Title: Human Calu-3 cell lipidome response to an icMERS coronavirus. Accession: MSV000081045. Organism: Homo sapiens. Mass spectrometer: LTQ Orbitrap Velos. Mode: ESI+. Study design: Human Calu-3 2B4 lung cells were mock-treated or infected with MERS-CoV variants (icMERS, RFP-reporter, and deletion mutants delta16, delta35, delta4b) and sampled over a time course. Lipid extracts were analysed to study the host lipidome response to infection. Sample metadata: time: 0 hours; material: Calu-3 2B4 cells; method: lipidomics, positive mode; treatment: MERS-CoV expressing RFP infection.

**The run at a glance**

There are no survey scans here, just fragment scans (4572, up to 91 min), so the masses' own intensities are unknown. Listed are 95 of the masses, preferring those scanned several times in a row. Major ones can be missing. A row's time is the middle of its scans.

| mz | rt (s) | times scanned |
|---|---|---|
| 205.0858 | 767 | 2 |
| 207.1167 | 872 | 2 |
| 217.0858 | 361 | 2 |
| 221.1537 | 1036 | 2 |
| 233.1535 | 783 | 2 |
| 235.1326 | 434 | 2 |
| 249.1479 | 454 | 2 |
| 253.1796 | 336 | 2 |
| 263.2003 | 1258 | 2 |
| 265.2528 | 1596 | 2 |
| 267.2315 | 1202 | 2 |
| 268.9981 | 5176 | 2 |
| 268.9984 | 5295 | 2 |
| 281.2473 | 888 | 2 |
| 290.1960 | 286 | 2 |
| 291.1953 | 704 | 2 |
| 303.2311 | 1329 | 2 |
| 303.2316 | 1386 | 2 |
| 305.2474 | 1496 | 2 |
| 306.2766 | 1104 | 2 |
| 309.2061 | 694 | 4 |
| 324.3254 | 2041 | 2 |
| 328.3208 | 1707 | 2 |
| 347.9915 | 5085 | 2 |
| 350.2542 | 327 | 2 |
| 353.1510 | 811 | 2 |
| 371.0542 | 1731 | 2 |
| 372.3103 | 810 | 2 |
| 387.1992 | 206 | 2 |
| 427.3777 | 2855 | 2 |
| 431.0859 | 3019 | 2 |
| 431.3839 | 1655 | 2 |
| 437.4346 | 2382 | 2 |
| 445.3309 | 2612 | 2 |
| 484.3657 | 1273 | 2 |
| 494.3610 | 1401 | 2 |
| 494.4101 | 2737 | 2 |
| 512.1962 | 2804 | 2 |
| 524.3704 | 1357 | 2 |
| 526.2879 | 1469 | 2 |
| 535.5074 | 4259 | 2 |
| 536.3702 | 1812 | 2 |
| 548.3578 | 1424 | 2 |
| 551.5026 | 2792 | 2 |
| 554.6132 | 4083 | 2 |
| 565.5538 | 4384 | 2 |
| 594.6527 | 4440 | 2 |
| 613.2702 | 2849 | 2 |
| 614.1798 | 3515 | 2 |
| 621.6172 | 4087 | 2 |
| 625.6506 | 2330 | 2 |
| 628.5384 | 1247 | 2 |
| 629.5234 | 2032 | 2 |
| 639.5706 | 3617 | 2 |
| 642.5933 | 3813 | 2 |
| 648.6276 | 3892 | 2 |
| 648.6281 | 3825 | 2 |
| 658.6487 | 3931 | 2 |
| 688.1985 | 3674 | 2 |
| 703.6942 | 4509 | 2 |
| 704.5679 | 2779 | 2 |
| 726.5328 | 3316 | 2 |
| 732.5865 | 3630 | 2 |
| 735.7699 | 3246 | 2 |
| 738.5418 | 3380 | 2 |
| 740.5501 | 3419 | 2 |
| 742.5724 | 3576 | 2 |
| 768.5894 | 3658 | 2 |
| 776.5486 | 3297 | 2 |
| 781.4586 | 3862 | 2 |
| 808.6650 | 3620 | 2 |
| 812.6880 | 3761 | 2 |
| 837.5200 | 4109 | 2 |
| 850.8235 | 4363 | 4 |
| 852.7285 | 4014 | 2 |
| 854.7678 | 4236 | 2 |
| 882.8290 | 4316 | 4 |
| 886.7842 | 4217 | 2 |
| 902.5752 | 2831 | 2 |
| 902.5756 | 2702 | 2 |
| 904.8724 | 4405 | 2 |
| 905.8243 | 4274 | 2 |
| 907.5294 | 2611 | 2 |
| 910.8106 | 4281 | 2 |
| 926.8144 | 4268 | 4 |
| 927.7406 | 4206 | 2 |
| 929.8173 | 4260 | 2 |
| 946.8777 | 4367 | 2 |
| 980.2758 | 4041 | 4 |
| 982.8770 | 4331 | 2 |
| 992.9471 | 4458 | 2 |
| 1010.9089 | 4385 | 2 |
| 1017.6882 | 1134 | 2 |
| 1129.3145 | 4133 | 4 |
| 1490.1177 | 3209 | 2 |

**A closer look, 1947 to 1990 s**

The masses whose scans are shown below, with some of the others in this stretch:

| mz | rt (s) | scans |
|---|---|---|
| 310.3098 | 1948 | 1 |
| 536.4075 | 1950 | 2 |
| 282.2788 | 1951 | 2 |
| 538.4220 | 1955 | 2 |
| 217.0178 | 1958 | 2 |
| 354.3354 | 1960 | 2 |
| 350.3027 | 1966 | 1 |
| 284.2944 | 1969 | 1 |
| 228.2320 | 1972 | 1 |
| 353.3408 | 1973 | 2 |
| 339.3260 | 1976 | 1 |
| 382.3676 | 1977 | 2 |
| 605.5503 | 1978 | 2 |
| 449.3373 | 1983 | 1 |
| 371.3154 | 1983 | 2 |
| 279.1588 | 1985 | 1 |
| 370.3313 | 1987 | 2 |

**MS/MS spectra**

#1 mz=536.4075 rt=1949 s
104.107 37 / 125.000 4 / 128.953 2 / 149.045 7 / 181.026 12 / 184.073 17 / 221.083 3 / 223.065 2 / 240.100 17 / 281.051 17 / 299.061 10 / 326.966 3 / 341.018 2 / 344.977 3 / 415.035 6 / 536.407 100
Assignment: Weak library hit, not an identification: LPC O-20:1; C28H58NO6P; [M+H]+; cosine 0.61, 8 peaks. Small ions: 104.107 C5H14NO+.

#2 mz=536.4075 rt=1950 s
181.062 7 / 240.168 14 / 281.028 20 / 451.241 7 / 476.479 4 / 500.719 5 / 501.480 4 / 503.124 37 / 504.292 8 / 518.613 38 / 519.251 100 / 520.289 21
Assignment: Composition C28H59NO6P+; not identified further. This scan alone may not settle the call.

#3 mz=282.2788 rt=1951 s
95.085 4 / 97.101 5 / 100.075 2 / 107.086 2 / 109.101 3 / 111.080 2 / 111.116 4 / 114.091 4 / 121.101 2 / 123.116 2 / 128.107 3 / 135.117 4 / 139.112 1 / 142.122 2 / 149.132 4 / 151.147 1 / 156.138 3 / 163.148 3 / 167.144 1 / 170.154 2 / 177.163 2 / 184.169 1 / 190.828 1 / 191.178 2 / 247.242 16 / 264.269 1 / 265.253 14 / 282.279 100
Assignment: Peaks explained: 265.253 C18H33O+, 247.242 C18H31+, 149.132 C11H17+, 135.117 C10H15+, 111.116 C8H15+, 97.101 C7H13+. A weak lead: FA 18:1 amide, C18H35NO, [M+H]+. Confidence 0.60.

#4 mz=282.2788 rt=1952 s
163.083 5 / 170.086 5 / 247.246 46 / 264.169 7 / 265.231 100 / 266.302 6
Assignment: Best ion formula, uncertain: C18H36NO+. Some main peaks are unassigned, so the spectrum may be mixed.

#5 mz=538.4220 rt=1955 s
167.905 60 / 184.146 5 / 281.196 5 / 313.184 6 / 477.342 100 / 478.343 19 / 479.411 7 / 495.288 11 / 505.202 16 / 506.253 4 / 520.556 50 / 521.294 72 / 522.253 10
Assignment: Composition C28H61NO6P+; not identified further. This scan alone may not settle the call.

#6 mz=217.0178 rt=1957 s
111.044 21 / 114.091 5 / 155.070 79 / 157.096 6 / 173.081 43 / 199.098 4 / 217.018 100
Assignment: Small ions: 111.044 C6H7O2+.

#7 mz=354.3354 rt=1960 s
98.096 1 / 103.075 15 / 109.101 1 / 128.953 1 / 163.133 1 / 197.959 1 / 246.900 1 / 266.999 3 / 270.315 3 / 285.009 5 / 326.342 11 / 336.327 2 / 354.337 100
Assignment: Neutral losses: CO to 326.342. Small ions: 109.101 C8H13+, 103.075 C5H11O2+, 98.096 C6H12N+.

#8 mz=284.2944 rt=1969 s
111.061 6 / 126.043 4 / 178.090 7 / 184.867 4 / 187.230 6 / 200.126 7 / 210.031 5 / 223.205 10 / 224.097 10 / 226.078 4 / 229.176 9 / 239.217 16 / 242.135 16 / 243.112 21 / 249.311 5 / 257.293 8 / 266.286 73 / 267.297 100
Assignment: Composition C18H38NO+; not identified further.

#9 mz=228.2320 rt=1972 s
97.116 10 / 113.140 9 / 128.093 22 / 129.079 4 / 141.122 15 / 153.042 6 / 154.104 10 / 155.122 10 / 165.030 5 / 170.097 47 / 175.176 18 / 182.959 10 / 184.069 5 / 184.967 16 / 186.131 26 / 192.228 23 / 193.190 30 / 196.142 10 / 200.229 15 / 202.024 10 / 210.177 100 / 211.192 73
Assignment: Best ion formula, uncertain: C14H30NO+. This scan alone may not settle the call.

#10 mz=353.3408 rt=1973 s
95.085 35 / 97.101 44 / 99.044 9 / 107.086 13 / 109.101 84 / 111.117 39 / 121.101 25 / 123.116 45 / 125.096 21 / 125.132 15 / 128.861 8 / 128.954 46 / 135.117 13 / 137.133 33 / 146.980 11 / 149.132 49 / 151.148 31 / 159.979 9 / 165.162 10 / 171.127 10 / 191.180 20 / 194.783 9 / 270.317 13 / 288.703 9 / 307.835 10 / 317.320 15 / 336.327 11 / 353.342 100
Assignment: C23H45O2+; most likely C23H44O2 as [M+H]+. No structure assigned. Confidence 0.85.

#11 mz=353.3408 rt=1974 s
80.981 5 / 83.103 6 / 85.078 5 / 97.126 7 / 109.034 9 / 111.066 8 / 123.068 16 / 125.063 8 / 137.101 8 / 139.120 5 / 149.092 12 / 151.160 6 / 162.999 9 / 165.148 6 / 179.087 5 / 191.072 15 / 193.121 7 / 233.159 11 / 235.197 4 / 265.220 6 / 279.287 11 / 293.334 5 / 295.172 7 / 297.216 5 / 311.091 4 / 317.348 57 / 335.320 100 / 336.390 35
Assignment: Composition C23H45O2+; not identified further. This scan alone may not settle the call. Some main peaks are unassigned, so the spectrum may be mixed.

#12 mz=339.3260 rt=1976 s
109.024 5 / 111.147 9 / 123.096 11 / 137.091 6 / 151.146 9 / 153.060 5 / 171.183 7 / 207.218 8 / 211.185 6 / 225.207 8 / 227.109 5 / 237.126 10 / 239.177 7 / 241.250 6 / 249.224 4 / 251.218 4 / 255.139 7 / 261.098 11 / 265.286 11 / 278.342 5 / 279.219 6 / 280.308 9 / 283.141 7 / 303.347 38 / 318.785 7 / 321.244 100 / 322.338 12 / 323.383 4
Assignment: Best ion formula, uncertain: C22H43O2+. This scan alone may not settle the call. Some main peaks are unassigned, so the spectrum may be mixed.

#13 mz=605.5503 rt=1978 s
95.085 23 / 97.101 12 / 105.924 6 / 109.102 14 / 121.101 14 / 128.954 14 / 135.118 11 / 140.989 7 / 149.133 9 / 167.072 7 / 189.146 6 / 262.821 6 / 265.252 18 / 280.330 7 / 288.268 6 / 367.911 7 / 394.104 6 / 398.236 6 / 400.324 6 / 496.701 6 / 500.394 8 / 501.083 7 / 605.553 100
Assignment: Composition C39H73O4+; not identified further.

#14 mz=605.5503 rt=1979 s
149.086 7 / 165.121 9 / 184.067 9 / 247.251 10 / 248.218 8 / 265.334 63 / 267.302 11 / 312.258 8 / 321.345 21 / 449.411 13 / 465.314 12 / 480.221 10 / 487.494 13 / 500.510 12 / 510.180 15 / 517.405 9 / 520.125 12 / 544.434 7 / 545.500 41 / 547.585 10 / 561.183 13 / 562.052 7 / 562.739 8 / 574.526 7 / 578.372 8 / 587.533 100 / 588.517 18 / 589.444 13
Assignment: Composition C39H73O4+; not identified further. This scan alone may not settle the call.

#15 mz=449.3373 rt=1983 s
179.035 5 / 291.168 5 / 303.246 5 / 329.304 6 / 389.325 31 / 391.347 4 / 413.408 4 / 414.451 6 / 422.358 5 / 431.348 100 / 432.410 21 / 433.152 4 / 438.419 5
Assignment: Best ion formula, uncertain: C26H45N2O4+. This scan alone may not settle the call. Some main peaks are unassigned, so the spectrum may be mixed.

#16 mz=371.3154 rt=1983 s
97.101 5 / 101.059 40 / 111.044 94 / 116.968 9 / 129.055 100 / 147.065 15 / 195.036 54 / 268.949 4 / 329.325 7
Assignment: [M+H]+ of C22H42O4, probably Di(2-ethylhexyl) adipate, CCCCC(CC)COC(=O)CCCCC(=O)OCC(CC)CCCC. Confidence 0.78.
Possible structures for C22H42O4 [M+H]+ (probability): Di(2-ethylhexyl) adipate, CCCCC(CC)COC(=O)CCCCC(=O)OCC(CC)CCCC 78%; Dioctyl adipate, CCCCCCCCOC(=O)CCCCC(=O)OCCCCCCCC 5%; not listed 17%

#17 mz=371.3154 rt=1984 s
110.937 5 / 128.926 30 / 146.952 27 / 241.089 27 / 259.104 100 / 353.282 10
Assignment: Composition C22H43O4+; not identified further. This scan alone may not settle the call. Some main peaks are unassigned, so the spectrum may be mixed.

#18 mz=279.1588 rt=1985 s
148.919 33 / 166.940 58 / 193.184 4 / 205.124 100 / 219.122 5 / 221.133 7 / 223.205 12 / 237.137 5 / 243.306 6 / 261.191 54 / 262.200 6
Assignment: Composition C16H23O4+; not identified further. This scan alone may not settle the call.

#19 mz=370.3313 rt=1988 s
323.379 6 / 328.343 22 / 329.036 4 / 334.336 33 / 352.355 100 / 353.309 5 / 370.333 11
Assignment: Composition C22H44NO3+; not identified further. This scan alone may not settle the call. Some main peaks are unassigned, so the spectrum may be mixed.

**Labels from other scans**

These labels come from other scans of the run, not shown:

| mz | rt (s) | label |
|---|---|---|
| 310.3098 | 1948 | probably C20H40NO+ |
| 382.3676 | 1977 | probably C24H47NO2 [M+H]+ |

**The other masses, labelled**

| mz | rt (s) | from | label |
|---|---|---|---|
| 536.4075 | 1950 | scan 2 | probably C28H59NO6P+ |
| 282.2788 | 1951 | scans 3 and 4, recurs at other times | tentatively FA 18:1 amide, C18H35NO [M+H]+, usually a lab contaminant (perhaps background, or a peak's tail) |
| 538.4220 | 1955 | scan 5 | probably C28H61NO6P+ |
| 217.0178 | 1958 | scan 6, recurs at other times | unassigned (perhaps background, or a peak's tail) |
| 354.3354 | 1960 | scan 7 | unassigned |
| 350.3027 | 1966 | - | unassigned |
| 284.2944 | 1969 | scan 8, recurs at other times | probably C18H38NO+ (perhaps background, or a peak's tail) |
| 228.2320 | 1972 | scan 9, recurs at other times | tentatively C14H30NO+ (perhaps background, or a peak's tail) |
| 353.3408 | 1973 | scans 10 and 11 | probably C23H44O2 [M+H]+ |
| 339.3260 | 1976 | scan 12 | tentatively C22H43O2+ (the spectrum may be mixed) |
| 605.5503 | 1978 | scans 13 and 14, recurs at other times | probably C39H73O4+ (perhaps background, or a peak's tail) |
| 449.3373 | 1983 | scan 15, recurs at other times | tentatively C26H45N2O4+ (the spectrum may be mixed) (perhaps background, or a peak's tail) |
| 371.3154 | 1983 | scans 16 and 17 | likely Di(2-ethylhexyl) adipate, C22H42O4 [M+H]+, usually a lab contaminant |
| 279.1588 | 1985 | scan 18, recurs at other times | probably C16H23O4+ (perhaps background, or a peak's tail) |
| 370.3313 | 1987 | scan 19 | probably C22H44NO3+ (the spectrum may be mixed) |